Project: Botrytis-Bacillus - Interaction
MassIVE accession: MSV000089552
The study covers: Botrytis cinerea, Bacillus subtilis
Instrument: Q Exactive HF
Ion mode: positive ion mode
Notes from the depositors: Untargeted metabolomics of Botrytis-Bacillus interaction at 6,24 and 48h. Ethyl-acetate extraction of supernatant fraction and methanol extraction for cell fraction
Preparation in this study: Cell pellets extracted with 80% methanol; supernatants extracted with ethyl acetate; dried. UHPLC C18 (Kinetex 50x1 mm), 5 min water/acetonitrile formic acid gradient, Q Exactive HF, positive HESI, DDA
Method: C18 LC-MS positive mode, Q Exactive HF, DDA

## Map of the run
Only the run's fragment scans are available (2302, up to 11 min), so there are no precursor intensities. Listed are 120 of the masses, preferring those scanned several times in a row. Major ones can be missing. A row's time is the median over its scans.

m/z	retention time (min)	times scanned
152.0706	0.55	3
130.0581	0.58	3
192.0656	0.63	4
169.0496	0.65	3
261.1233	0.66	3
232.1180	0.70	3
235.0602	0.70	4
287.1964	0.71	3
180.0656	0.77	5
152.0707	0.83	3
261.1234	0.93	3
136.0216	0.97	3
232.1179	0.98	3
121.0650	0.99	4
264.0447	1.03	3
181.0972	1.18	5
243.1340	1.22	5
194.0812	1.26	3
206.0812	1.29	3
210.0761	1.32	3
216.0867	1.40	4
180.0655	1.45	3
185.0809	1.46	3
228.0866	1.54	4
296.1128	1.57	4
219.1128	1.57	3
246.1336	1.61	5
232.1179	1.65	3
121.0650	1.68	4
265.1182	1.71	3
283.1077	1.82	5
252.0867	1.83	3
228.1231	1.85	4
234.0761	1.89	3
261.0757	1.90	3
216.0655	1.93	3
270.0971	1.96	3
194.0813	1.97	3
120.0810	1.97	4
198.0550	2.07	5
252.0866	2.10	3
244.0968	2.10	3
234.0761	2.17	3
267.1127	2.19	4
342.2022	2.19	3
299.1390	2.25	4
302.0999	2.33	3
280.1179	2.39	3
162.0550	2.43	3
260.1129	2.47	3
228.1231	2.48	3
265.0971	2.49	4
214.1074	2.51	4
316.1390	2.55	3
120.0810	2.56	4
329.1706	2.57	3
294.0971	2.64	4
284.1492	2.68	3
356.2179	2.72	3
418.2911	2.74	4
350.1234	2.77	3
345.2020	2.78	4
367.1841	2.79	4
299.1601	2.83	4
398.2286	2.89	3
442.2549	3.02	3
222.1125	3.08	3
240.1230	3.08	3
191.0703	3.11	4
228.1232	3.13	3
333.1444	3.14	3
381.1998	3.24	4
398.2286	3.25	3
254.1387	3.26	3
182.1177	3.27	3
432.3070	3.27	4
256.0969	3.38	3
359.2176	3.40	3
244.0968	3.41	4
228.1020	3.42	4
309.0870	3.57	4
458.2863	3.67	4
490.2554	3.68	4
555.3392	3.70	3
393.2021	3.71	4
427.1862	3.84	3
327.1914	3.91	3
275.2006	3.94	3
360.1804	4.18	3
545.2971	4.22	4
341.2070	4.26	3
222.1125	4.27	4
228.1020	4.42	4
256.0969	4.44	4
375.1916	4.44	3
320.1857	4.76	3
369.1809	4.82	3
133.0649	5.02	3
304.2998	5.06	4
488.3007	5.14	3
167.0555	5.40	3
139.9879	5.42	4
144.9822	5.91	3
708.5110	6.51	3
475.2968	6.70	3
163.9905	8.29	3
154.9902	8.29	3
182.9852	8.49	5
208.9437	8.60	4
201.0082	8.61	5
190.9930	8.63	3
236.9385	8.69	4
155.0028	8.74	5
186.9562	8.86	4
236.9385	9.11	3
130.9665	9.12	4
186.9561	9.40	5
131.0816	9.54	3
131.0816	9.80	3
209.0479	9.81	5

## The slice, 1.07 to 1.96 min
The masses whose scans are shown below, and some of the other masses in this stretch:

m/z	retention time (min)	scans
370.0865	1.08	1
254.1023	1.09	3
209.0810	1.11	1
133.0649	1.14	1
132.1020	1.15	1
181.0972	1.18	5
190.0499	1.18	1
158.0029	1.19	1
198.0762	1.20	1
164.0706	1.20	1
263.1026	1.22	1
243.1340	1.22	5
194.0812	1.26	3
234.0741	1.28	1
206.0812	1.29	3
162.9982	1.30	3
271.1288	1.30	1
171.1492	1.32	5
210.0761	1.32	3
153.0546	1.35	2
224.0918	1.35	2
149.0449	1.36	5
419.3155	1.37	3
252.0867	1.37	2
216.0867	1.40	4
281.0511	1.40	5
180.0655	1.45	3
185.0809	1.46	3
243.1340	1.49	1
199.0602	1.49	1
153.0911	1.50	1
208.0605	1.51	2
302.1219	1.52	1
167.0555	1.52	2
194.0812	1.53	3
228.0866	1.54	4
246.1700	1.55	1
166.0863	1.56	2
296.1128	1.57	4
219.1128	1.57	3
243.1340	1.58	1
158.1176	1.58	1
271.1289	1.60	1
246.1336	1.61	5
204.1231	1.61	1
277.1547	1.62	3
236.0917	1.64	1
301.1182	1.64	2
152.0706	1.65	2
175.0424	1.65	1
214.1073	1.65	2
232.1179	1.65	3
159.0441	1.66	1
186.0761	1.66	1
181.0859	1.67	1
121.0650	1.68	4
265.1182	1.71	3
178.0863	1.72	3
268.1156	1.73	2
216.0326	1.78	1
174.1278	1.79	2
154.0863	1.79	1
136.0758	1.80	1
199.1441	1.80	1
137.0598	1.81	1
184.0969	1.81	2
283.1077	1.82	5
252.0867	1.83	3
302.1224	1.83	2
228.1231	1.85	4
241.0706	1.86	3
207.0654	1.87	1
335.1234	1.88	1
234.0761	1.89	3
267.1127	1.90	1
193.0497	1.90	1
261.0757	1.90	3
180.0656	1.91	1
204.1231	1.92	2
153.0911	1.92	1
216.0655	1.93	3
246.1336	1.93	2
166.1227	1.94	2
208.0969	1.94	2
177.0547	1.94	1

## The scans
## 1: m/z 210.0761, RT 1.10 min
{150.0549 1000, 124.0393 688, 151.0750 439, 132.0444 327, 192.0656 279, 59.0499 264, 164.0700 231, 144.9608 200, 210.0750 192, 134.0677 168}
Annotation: Ion C10H12NO4+, likely [M+H]+ of C10H11NO4; structure open. Estimated probability 0.90.
Fragment ions:
m/z 210.0750 precursor
m/z 192.0656 C10H10NO3+ loss of H2O
m/z 151.0750 C9H11O2+ loss of CHNO2
m/z 150.0549 C8H8NO2+ loss of C2H4O2
m/z 132.0444 C8H6NO+ loss of C2H6O3
m/z 124.0393 C6H6NO2+ loss of C4H6O2
m/z 59.0499 C3H7O+ loss of C7H5NO3

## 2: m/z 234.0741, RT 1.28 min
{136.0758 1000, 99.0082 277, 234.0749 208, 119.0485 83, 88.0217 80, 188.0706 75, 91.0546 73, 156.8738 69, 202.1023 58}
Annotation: Ion formula probably C10H13NNaO4+. Another ion of the same compound would help confirm this. Estimated probability 0.59.
Fragment ions:
m/z 234.0749 precursor
m/z 136.0758 C8H10NO+ loss of C2H3NaO3
m/z 119.0485 C8H7O+ loss of C2H6NNaO3
m/z 99.0082 C4H3O3+ loss of C6H10NNaO
m/z 91.0546 C7H7+ loss of C3H6NNaO4

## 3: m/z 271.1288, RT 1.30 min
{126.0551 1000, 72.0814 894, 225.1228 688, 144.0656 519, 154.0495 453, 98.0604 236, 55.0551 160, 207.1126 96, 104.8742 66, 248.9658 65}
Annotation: Ion C12H19N2O5+, likely [M+H]+ of C12H18N2O5; structure open. Estimated probability 0.97. Class: Carboxylic acids and derivatives.
Fragment ions:
m/z 207.1126 C11H15N2O2+ loss of CH2O2 + H2O
m/z 154.0495 C7H8NO3+ loss of C5H11NO2
m/z 144.0656 C6H10NO3+ loss of C6H9NO2
m/z 126.0551 C6H8NO2+ loss of C6H11NO3
m/z 98.0604 C5H8NO+ loss of C7H11NO4
m/z 72.0814 C4H10N+ loss of C8H9NO5
m/z 55.0551 C4H7+

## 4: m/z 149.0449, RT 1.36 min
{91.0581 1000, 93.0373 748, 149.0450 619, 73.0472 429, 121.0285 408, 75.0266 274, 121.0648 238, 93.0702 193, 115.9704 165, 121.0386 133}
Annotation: Formula: undetermined. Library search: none.

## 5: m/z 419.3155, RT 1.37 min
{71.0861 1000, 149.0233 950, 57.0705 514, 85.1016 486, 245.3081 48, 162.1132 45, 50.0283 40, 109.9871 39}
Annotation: Ion C26H43O4+, likely [M+H]+ of C26H42O4; structure open. Estimated probability 0.98. Class: Benzene and substituted derivatives.
Fragment ions:
m/z 149.0233 C8H5O3+
m/z 85.1016 C6H13+
m/z 71.0861 C5H11+
m/z 57.0705 C4H9+

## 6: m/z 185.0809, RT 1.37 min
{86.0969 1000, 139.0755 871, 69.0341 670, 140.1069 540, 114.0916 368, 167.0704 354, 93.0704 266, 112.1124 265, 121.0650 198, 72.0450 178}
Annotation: Mass differences fit H2O to 167.0704, CH2O2 to 139.0755, CH2O2 + H2O to 121.0650. Small ions: 121.0650 C8H9O+, 93.0704 C7H9+, 69.0341 C4H5O+. Formula: undetermined. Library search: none.

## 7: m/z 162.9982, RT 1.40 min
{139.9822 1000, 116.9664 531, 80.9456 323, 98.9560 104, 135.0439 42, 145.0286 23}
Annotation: Likely inorganic or metal-containing ion. Estimated probability 0.80.

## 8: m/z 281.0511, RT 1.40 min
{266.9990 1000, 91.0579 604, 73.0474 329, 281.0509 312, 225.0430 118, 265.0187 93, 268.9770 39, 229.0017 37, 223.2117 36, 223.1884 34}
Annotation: Likely siloxane background ion. Estimated probability 0.95.

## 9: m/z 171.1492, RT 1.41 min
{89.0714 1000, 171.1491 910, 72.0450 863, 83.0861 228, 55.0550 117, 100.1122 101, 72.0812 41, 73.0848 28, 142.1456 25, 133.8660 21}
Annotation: Ion C9H19N2O+, likely [M+H]+ of C9H18N2O; structure open. Estimated probability 0.89.
Structure candidates for C9H18N2O [M+H]+, most likely first:
3-Cyclohexyl-1,1-dimethylurea, CN(C)C(=O)NC1CCCCC1 (0.28)
other (0.72)
Fragment ions:
m/z 171.1491 precursor
m/z 100.1122 C6H14N+ loss of C3H5NO
m/z 89.0714 C3H9N2O+ loss of C6H10
m/z 83.0861 C6H11+ loss of C3H8N2O
m/z 72.0812 C4H10N+ loss of C5H9NO
m/z 72.0450 C3H6NO+ loss of C6H13N
m/z 55.0550 C4H7+ loss of C5H12N2O

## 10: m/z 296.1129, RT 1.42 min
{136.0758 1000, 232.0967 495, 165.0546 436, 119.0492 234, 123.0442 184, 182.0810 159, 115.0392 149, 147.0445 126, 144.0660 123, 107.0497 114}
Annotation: Ion C14H18NO6+, likely [M+H]+ of C14H17NO6; structure open. Estimated probability 0.99. Class: Carboxylic acids and derivatives.
Structure candidates for C14H17NO6 [M+H]+, most likely first:
CC(CC(=O)O)C(=O)NC(Cc1ccc(O)cc1)C(=O)O (0.18)
O=C(O)CCCC(=O)NC(Cc1ccc(O)cc1)C(=O)O (in silico) (0.12)
other (0.70)
Fragment ions:
m/z 232.0967 C13H14NO3+ loss of CH2O2 + H2O
m/z 182.0810 C9H12NO3+ loss of C5H6O3
m/z 165.0546 C9H9O3+ loss of C5H9NO3
m/z 147.0445 C9H7O2+ loss of C5H11NO4
m/z 144.0660 C6H10NO3+ loss of C8H8O3
m/z 136.0758 C8H10NO+ loss of C6H8O5
m/z 123.0442 C7H7O2+ loss of C7H11NO4
m/z 119.0492 C8H7O+ loss of C6H11NO5
m/z 115.0392 C5H7O3+ loss of C9H11NO3
m/z 107.0497 C7H7O+ loss of C7H11NO5

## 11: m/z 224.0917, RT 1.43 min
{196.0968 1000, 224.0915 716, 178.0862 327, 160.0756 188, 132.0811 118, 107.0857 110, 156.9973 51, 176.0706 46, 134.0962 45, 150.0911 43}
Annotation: Ion C11H14NO4+, likely [M+H]+ of C11H13NO4; structure open. Estimated probability 0.86.
Fragment ions:
m/z 224.0915 precursor
m/z 196.0968 C10H14NO3+ loss of CO
m/z 178.0862 C10H12NO2+ loss of CH2O2
m/z 176.0706 C10H10NO2+ loss of CH4O2
m/z 160.0756 C10H10NO+ loss of CH2O2 + H2O
m/z 150.0911 C9H12NO+ loss of C2H2O3
m/z 134.0962 C9H12N+ loss of C2H2O4
m/z 132.0811 C9H10N+ loss of C2H4O4
m/z 107.0857 C8H11+ loss of C3H3NO4

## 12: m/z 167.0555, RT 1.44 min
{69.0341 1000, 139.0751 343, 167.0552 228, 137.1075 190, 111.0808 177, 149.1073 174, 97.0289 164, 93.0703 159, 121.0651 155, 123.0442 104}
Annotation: Likely inorganic or metal-containing ion. This scan alone may not settle the call. Estimated probability 0.78.

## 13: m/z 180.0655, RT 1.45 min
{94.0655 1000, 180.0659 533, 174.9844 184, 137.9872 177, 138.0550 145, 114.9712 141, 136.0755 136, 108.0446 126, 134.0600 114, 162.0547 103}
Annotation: [M+H]+ of C9H9NO3; a weak lead is 4-Acetamidobenzoic acid, CC(=O)Nc1ccc(C(=O)O)cc1 or something close to it. Estimated probability 0.62.
Structure candidates for C9H9NO3 [M+H]+, most likely first:
4-Acetamidobenzoic acid, CC(=O)Nc1ccc(C(=O)O)cc1 (0.37)
other (0.63)
Fragment ions:
m/z 180.0659 precursor
m/z 162.0547 C9H8NO2+ loss of H2O
m/z 138.0550 C7H8NO2+ loss of C2H2O
m/z 136.0755 C8H10NO+ loss of CO2
m/z 134.0600 C8H8NO+ loss of CH2O2
m/z 108.0446 C6H6NO+ loss of C3H4O2
m/z 94.0655 C6H8N+ loss of C3H2O3

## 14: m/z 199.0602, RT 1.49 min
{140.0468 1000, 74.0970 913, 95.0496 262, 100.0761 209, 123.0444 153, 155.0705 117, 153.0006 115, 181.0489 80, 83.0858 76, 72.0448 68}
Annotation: [M+H]+ of C9H10O5, probably Syringic acid, COc1cc(C(=O)O)cc(OC)c1O. Estimated probability 0.76. Class: Benzene and substituted derivatives.
Structure candidates for C9H10O5 [M+H]+, most likely first:
Syringic acid, COc1cc(C(=O)O)cc(OC)c1O (0.76)
3-Hydroxy-4,5-dimethoxybenzoic acid, COc1cc(C(=O)O)cc(O)c1OC (0.05)
other (0.19)
Fragment ions:
m/z 155.0705 C8H11O3+ loss of CO2
m/z 140.0468 C7H8O3+•
m/z 123.0444 C7H7O2+ loss of C2H4O3
m/z 95.0496 C6H7O+ loss of C3H4O4
m/z 83.0858 C6H11+ loss of C3O5

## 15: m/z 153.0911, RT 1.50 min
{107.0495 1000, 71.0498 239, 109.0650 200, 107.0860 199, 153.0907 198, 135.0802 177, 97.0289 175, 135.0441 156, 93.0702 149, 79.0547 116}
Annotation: The ion is C9H13O2+. Estimated probability 1.00.
Structure candidates for C9H12O2 [M+H]+, most likely first:
CC1=CC(=O)CC(C)(C)C1=O (0.04)
2-Propenyl 2,4-hexadienoate, C=CCOC(=O)C=CC=CC (0.03)
C=CCC1=C(C)C(O)CC1=O (0.03)
other (0.90)
Fragment ions:
m/z 153.0907 precursor
m/z 135.0802 C9H11O+ loss of H2O
m/z 109.0650 C7H9O+ loss of C2H4O
m/z 107.0860 C8H11+ loss of CH2O2
m/z 107.0495 C7H7O+ loss of C2H6O
m/z 97.0289 C5H5O2+ loss of C4H8
m/z 93.0702 C7H9+ loss of C2H4O2
m/z 79.0547 C6H7+ loss of C3H6O2
m/z 71.0498 C4H7O+ loss of C5H6O

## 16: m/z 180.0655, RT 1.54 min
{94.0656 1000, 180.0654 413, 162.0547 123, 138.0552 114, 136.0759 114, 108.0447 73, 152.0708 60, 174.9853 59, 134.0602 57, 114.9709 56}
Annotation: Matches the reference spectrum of 4-Acetamidobenzoic acid. Formula C9H9NO3, ion [M+H]+, structure CC(=O)Nc1ccc(C(=O)O)cc1. Compound class: Benzene and substituted derivatives.
Fragment ions:
m/z 180.0654 precursor
m/z 162.0547 C9H8NO2+ loss of H2O
m/z 138.0552 C7H8NO2+ loss of C2H2O
m/z 136.0759 C8H10NO+ loss of CO2
m/z 134.0602 C8H8NO+ loss of CH2O2
m/z 94.0656 C6H8N+ loss of C3H2O3

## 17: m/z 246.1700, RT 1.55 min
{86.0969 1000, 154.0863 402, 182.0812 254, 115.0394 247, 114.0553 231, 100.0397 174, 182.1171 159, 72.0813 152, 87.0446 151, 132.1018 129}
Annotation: The ion is C12H24NO4+. Estimated probability 0.97. Class: Carboxylic acids and derivatives.
Fragment ions:
m/z 182.1171 C10H16NO2+
m/z 132.1018 C6H14NO2+ loss of C6H10O2
m/z 115.0394 C5H7O3+ loss of C7H17NO
m/z 114.0553 C5H8NO2+ loss of C7H16O2
m/z 100.0397 C4H6NO2+ loss of C8H18O2
m/z 87.0446 C4H7O2+ loss of C8H17NO2
m/z 86.0969 C5H12N+ loss of C7H12O4
m/z 72.0813 C4H10N+ loss of C8H14O4

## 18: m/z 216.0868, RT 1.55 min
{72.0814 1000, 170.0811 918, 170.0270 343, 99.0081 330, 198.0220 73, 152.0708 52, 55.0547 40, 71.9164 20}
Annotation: [M+H]+ of C9H13NO5, probably 2-[[(Z)-3-carboxyprop-2-enoyl]amino]-3-methylbutanoic acid, CC(C)C(NC(=O)C=CC(=O)O)C(=O)O. Estimated probability 0.77. Class: Carboxylic acids and derivatives.
Structure candidates for C9H13NO5 [M+H]+, most likely first:
2-[[(Z)-3-carboxyprop-2-enoyl]amino]-3-methylbutanoic acid, CC(C)C(NC(=O)C=CC(=O)O)C(=O)O (0.77)
2-[[[(Z)-3-carboxyprop-2-enoyl]amino]methyl]butanoic acid, CCC(CNC(=O)C=CC(=O)O)C(=O)O (0.04)
other (0.19)
Fragment ions:
m/z 170.0811 C8H12NO3+ loss of CH2O2
m/z 152.0708 C8H10NO2+ loss of CH2O2 + H2O
m/z 99.0081 C4H3O3+ from *C(=O)C=CC(=O)O
m/z 72.0814 C4H10N+ valine immonium
m/z 55.0547 C4H7+ loss of C5H7NO5

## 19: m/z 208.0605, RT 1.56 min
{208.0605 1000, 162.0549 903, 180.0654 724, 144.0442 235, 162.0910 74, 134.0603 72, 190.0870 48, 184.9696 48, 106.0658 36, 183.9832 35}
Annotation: The ion is C10H10NO4+. Estimated probability 1.00.
Fragment ions:
m/z 208.0605 precursor
m/z 180.0654 C9H10NO3+ loss of CO
m/z 162.0549 C9H8NO2+ loss of CH2O2
m/z 144.0442 C9H6NO+ loss of CH2O2 + H2O
m/z 134.0603 C8H8NO+ loss of C2H2O3
m/z 106.0658 C7H8N+ loss of C3H2O4

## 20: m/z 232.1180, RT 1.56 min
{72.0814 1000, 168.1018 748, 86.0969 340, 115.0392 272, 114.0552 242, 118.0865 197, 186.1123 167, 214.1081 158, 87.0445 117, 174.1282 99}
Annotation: [M+H]+ of C10H17NO5; a weak lead is CC(C)C(NC(=O)CCCC(=O)O)C(=O)O or something close to it. Estimated probability 0.52. Class: Carboxylic acids and derivatives.
Structure candidates for C10H17NO5 [M+H]+, most likely first:
CC(C)C(NC(=O)CCCC(=O)O)C(=O)O (0.46)
other (0.54)
Fragment ions:
m/z 214.1081 C10H16NO4+ loss of H2O
m/z 186.1123 C9H16NO3+ loss of CH2O2
m/z 168.1018 C9H14NO2+ loss of CH2O2 + H2O
m/z 118.0865 C5H12NO2+ loss of C5H6O3
m/z 115.0392 C5H7O3+ loss of C5H11NO2
m/z 114.0552 C5H8NO2+ loss of C5H10O3
m/z 87.0445 C4H7O2+ loss of C6H11NO3
m/z 86.0969 C5H12N+ loss of C5H6O5
m/z 72.0814 C4H10N+ loss of C6H8O5

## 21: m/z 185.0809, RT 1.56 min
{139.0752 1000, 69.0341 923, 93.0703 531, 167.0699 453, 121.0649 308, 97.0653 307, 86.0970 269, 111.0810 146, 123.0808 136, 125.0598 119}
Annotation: Ion C9H13O4+; neutral C9H12O4, RDBE 4; structure open.
Fragment ions:
m/z 167.0699 C9H11O3+ loss of H2O
m/z 139.0752 C8H11O2+ loss of CH2O2
m/z 125.0598 C7H9O2+ loss of C2H4O2
m/z 123.0808 C8H11O+ loss of CH2O3
m/z 121.0649 C8H9O+ loss of CH2O2 + H2O
m/z 111.0810 C7H11O+ loss of C2H2O3
m/z 97.0653 C6H9O+ loss of C3H4O3
m/z 93.0703 C7H9+ loss of C2H4O4
m/z 69.0341 C4H5O+ loss of C5H8O3

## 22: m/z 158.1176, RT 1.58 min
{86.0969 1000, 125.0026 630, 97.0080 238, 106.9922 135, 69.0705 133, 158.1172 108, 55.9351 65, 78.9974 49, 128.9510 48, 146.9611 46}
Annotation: The ion is C8H16NO2+. May be an in-source fragment. Estimated probability 0.98.
Fragment ions:
m/z 158.1172 precursor
m/z 86.0969 C5H12N+ loss of C3H4O2
m/z 69.0705 C5H9+ loss of C3H7NO2

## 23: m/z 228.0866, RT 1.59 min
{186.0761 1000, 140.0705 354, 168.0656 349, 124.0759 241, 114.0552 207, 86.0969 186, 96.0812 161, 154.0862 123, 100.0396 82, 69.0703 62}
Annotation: Ion C10H14NO5+, likely [M+H]+ of C10H13NO5; structure open. Estimated probability 0.73. Class: Carboxylic acids and derivatives.
Fragment ions:
m/z 186.0761 C8H12NO4+ loss of C2H2O
m/z 168.0656 C8H10NO3+ loss of C2H4O2
m/z 154.0862 C8H12NO2+ loss of C2H2O3
m/z 140.0705 C7H10NO2+ loss of C3H4O3
m/z 124.0759 C7H10NO+ loss of C3H4O4
m/z 114.0552 C5H8NO2+ loss of C5H6O3
m/z 100.0396 C4H6NO2+ loss of C6H8O3
m/z 96.0812 C6H10N+ loss of C4H4O5
m/z 69.0703 C5H9+ loss of C5H5NO5

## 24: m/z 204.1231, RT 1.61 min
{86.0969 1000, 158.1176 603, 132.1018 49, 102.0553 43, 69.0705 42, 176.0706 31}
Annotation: The ion is C9H18NO4+. Estimated probability 1.00. Class: Carboxylic acids and derivatives.
Fragment ions:
m/z 158.1176 C8H16NO2+ loss of CH2O2
m/z 132.1018 C6H14NO2+ loss of C3H4O2
m/z 102.0553 C4H8NO2+ loss of C5H10O2
m/z 86.0969 C5H12N+ loss of C4H6O4
m/z 69.0705 C5H9+ loss of C4H9NO4

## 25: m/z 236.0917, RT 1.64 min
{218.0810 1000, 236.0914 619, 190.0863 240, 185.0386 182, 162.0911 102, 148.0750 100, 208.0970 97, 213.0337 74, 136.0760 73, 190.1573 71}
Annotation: The ion is C12H14NO4+. This scan alone may not settle the call. Estimated probability 0.98.
Fragment ions:
m/z 236.0914 precursor
m/z 218.0810 C12H12NO3+ loss of H2O
m/z 208.0970 C11H14NO3+ loss of CO
m/z 190.0863 C11H12NO2+ loss of CH2O2
m/z 162.0911 C10H12NO+ loss of C2H2O3
m/z 136.0760 C8H10NO+ loss of C4H4O3

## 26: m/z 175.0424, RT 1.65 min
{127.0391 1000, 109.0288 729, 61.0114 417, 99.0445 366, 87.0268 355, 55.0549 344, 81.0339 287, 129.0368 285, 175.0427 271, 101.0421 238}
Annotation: The ion is C7H11O3S+. Estimated probability 1.00.
Fragment ions:
m/z 175.0427 precursor
m/z 129.0368 C6H9OS+ loss of CH2O2
m/z 127.0391 C6H7O3+ loss of CH4S
m/z 109.0288 C6H5O2+
m/z 101.0421 C5H9S+ loss of C2H2O3
m/z 99.0445 C5H7O2+ loss of C2H4OS
m/z 87.0268 C4H7S+ loss of C3H4O3
m/z 81.0339 C5H5O+ loss of C2H6O2S
m/z 61.0114 C2H5S+ loss of C5H6O3
m/z 55.0549 C4H7+ loss of C3H4O3S

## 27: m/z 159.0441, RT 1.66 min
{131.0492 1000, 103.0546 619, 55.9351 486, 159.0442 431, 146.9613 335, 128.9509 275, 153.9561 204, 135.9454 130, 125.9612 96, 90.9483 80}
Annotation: The ion is C10H7O2+. Another ion of the same compound would help confirm this. Estimated probability 0.98.
Fragment ions:
m/z 159.0442 precursor
m/z 131.0492 C9H7O+ loss of CO
m/z 103.0546 C8H7+ loss of C2O2

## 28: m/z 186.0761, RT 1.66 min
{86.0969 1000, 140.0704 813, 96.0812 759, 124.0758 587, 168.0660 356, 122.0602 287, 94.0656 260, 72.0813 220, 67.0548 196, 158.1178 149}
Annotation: The ion is C8H12NO4+. Estimated probability 1.00.
Fragment ions:
m/z 168.0660 C8H10NO3+ loss of H2O
m/z 140.0704 C7H10NO2+ loss of CH2O2
m/z 124.0758 C7H10NO+ loss of CH2O3
m/z 122.0602 C7H8NO+ loss of CH2O2 + H2O
m/z 96.0812 C6H10N+ loss of C2H2O4
m/z 94.0656 C6H8N+ loss of C2H4O4
m/z 86.0969 C5H12N+ loss of C3O4
m/z 72.0813 C4H10N+ loss of C4H2O4
m/z 67.0548 C5H7+ loss of C3H5NO4

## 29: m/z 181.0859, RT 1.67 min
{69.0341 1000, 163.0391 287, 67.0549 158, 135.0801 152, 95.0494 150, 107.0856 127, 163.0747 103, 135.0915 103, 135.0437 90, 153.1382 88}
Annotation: The ion is C10H13O3+. Estimated probability 1.00.
Fragment ions:
m/z 135.0801 C9H11O+ loss of CH2O2
m/z 135.0437 C8H7O2+ loss of C2H6O
m/z 107.0856 C8H11+ loss of C2H2O3
m/z 95.0494 C6H7O+ loss of C4H6O2
m/z 69.0341 C4H5O+ loss of C6H8O2
m/z 67.0549 C5H7+ loss of C5H6O3

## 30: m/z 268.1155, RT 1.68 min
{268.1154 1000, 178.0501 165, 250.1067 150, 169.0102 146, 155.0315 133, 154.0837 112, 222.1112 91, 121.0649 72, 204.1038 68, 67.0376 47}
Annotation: Ion C11H19NNaO5+, likely [M+Na]+ of C11H19NO5; structure open. Estimated probability 0.97. Class: Carboxylic acids and derivatives.
Fragment ions:
m/z 268.1154 precursor
m/z 222.1112 C10H17NNaO3+ loss of CH2O2
m/z 169.0102 C5H6NaO5+ loss of C6H13N
m/z 155.0315 C5H8NaO4+ loss of C6H11NO
m/z 154.0837 C6H13NNaO2+ loss of C5H6O3
m/z 121.0649 C8H9O+

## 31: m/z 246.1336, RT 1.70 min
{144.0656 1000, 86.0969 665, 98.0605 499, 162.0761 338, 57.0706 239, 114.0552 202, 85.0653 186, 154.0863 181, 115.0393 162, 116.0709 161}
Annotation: Ion C11H20NO5+, likely [M+H]+ of C11H19NO5; structure open. Estimated probability 0.99. Class: Carboxylic acids and derivatives.
Fragment ions:
m/z 162.0761 C6H12NO4+ loss of C5H8O
m/z 154.0863 C8H12NO2+ loss of C3H8O3
m/z 144.0656 C6H10NO3+ loss of C5H10O2
m/z 116.0709 C5H10NO2+ loss of C6H10O3
m/z 115.0393 C5H7O3+ loss of C6H13NO2
m/z 114.0552 C5H8NO2+ loss of C6H12O3
m/z 98.0605 C5H8NO+ loss of C6H12O4
m/z 86.0969 C5H12N+ loss of C6H8O5
m/z 85.0653 C5H9O+ loss of C6H11NO4
m/z 57.0706 C4H9+ loss of C7H11NO5

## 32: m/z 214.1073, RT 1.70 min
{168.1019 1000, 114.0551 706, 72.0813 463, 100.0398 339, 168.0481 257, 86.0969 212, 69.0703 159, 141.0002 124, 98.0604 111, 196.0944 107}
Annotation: Elutes with scan 20, and together they fit one molecule, C10H17NO5, as [M+H]+ there and [M+H-H2O]+ here. That would make the ion C10H16NO4+.
Fragment ions:
m/z 168.1019 C9H14NO2+ loss of CH2O2
m/z 114.0551 C5H8NO2+ loss of C5H8O2
m/z 100.0398 C4H6NO2+ loss of C6H10O2
m/z 98.0604 C5H8NO+ loss of C5H8O3
m/z 86.0969 C5H12N+ loss of C5H4O4
m/z 72.0813 C4H10N+ loss of C6H6O4
m/z 69.0703 C5H9+ loss of C5H7NO4

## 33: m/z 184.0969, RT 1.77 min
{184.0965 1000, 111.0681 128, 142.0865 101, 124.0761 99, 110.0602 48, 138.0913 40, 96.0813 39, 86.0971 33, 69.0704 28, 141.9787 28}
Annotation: Ion C9H14NO3+, likely [M+H]+ of C9H13NO3; structure open. Estimated probability 0.74.
Fragment ions:
m/z 184.0965 precursor
m/z 142.0865 C7H12NO2+ loss of C2H2O
m/z 138.0913 C8H12NO+ loss of CH2O2
m/z 124.0761 C7H10NO+ loss of C2H4O2
m/z 110.0602 C6H8NO+ loss of C3H6O2
m/z 96.0813 C6H10N+ loss of C3H4O3
m/z 86.0971 C5H12N+ loss of C4H2O3
m/z 69.0704 C5H9+ loss of C4H5NO3

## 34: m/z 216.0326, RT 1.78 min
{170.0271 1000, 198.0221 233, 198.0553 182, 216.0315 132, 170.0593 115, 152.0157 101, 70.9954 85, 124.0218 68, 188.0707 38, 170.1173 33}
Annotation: Ion C8H10NO4S+, likely [M+H]+ of C8H9NO4S; structure open. Estimated probability 0.95.
Structure candidates for C8H9NO4S [M+H]+, most likely first:
4-[(2S)-2-amino-2-carboxyethyl]thiophene-2-carboxylic acid, NC(Cc1csc(C(=O)O)c1)C(=O)O (0.22)
other (0.78)
Fragment ions:
m/z 216.0315 precursor
m/z 198.0221 C8H8NO3S+ loss of H2O
m/z 170.0271 C7H8NO2S+ loss of CH2O2
m/z 124.0218 C6H6NS+ loss of C2H4O4
m/z 70.9954 C3H3S+ loss of C5H7NO4

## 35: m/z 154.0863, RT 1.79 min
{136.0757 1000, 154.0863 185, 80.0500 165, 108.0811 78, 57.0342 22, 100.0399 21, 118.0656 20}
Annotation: The ion is C8H12NO2+. Estimated probability 1.00.
Fragment ions:
m/z 154.0863 precursor
m/z 136.0757 C8H10NO+ loss of H2O
m/z 108.0811 C7H10N+ loss of CH2O2
m/z 80.0500 C5H6N+ loss of C3H6O2

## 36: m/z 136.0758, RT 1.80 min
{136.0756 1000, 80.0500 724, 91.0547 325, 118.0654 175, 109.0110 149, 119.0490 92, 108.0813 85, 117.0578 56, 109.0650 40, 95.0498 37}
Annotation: The ion is C8H10NO+. Estimated probability 1.00.
Fragment ions:
m/z 136.0756 precursor
m/z 119.0490 C8H7O+ loss of NH3
m/z 118.0654 C8H8N+ loss of H2O
m/z 109.0650 C7H9O+ loss of HCN
m/z 108.0813 C7H10N+ loss of CO
m/z 95.0498 C6H7O+ loss of C2H3N
m/z 91.0547 C7H7+ loss of CH3NO
m/z 80.0500 C5H6N+ loss of C3H4O

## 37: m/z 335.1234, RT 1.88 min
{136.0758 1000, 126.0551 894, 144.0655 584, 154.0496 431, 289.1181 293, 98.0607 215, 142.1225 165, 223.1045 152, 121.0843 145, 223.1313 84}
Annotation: Ion formula probably C16H19N2O6+. Estimated probability 0.54. Class: Carboxylic acids and derivatives.
Fragment ions:
m/z 289.1181 C15H17N2O4+ loss of CH2O2
m/z 154.0496 C7H8NO3+ loss of C9H11NO3
m/z 144.0655 C6H10NO3+ loss of C10H9NO3
m/z 136.0758 C8H10NO+ loss of C8H9NO5
m/z 126.0551 C6H8NO2+
m/z 98.0607 C5H8NO+

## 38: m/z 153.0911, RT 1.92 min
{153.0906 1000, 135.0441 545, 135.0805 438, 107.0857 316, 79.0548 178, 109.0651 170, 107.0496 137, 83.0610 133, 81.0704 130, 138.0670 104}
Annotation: The ion is C9H13O2+. Estimated probability 1.00.
Structure candidates for C9H12O2 [M+H]+, most likely first:
CC1=CC(=O)CC(C)(C)C1=O (0.04)
2-Propenyl 2,4-hexadienoate, C=CCOC(=O)C=CC=CC (0.03)
C=CCC1=C(C)C(O)CC1=O (0.03)
other (0.90)
Fragment ions:
m/z 153.0906 precursor
m/z 138.0670 C8H10O2+•
m/z 135.0805 C9H11O+ loss of H2O
m/z 109.0651 C7H9O+ loss of C2H4O
m/z 107.0857 C8H11+ loss of CH2O2
m/z 107.0496 C7H7O+ loss of C2H6O
m/z 81.0704 C6H9+ loss of C3H4O2
m/z 79.0548 C6H7+ loss of C3H6O2

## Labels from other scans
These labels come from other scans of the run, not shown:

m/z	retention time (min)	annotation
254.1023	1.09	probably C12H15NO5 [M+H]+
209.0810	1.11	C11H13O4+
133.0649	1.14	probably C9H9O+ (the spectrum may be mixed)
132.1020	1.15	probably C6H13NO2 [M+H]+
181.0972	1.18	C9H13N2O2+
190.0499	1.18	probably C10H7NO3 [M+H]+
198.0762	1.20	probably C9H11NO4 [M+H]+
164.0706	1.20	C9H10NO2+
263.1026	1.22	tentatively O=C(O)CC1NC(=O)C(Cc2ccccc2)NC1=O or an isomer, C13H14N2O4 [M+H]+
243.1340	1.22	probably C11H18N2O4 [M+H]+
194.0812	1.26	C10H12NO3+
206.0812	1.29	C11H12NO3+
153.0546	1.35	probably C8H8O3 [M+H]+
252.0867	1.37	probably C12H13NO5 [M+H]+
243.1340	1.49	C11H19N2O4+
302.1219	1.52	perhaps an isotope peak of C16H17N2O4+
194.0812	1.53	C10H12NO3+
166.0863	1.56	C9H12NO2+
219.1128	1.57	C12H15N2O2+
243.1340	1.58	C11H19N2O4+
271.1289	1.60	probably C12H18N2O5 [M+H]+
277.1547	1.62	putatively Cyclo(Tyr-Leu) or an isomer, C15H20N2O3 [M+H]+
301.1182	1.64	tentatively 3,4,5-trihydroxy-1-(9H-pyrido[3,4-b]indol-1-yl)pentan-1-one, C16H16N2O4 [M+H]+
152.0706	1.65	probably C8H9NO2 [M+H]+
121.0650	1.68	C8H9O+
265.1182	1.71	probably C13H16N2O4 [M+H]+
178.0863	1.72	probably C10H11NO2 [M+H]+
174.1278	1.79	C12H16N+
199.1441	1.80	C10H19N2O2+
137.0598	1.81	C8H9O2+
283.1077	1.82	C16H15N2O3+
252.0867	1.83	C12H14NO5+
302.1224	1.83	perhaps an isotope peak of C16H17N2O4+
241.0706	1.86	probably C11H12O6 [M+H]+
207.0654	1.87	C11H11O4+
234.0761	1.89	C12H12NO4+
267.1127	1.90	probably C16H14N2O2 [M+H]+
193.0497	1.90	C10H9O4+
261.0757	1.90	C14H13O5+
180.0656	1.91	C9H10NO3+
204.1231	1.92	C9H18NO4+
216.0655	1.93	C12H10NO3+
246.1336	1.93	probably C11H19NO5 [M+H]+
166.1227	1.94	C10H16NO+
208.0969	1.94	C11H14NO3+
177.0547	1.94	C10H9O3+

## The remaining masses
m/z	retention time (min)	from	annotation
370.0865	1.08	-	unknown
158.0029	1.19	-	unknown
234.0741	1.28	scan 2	tentatively C10H13NNaO4+
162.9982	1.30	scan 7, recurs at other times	probably an inorganic or metal-containing ion (perhaps background, or a peak's tail)
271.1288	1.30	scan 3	probably C12H18N2O5 [M+H]+
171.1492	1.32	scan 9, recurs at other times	probably C9H18N2O [M+H]+ (perhaps background, or a peak's tail)
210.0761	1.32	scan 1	probably C10H11NO4 [M+H]+
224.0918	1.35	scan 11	probably C11H13NO4 [M+H]+
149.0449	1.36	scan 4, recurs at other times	unknown (perhaps background, or a peak's tail)
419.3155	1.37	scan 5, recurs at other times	probably C26H42O4 [M+H]+ (perhaps background, or a peak's tail)
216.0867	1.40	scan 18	likely 2-[[(Z)-3-carboxyprop-2-enoyl]amino]-3-methylbutanoic acid, C9H13NO5 [M+H]+
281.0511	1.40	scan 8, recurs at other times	probably a siloxane background ion (perhaps background, or a peak's tail)
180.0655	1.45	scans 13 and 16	putatively 4-Acetamidobenzoic acid, C9H9NO3 [M+H]+
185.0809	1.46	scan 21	C9H13O4+
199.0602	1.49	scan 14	likely Syringic acid, C9H10O5 [M+H]+
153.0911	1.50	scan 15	C9H13O2+
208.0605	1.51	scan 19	C10H10NO4+
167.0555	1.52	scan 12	probably an inorganic or metal-containing ion
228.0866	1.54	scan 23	probably C10H13NO5 [M+H]+
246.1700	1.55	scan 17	C12H24NO4+
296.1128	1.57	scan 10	probably C14H17NO6 [M+H]+
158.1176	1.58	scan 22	probably C8H16NO2+
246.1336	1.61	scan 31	probably C11H19NO5 [M+H]+
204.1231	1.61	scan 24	C9H18NO4+
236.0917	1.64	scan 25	probably C12H14NO4+
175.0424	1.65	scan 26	C7H11O3S+
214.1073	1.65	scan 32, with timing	probably [M+H-H2O]+ of the molecule that gives 232.1179 (tentatively CC(C)C(NC(=O)CCCC(=O)O)C(=O)O or an isomer)
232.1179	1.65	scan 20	tentatively CC(C)C(NC(=O)CCCC(=O)O)C(=O)O or an isomer, C10H17NO5 [M+H]+
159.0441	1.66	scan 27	probably C10H7O2+
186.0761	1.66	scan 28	C8H12NO4+
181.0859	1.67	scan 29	C10H13O3+
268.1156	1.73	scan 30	probably C11H19NO5 [M+Na]+
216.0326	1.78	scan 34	probably C8H9NO4S [M+H]+
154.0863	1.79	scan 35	C8H12NO2+
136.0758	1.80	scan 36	C8H10NO+
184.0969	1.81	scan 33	probably C9H13NO3 [M+H]+
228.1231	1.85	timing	probably [M+H-H2O]+ of the molecule that gives 246.1336 (C11H19NO5)
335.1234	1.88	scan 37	tentatively C16H19N2O6+
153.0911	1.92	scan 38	C9H13O2+

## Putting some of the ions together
- At 1.65 min, 2 masses probably come from one molecule, tentatively CC(C)C(NC(=O)CCCC(=O)O)C(=O)O or an isomer (C10H17NO5): 232.1179 [M+H]+ and 214.1073 [M+H-H2O]+.
- At 1.93 min, 2 masses probably come from one molecule, C11H19NO5: 246.1336 [M+H]+ and 228.1231 [M+H-H2O]+.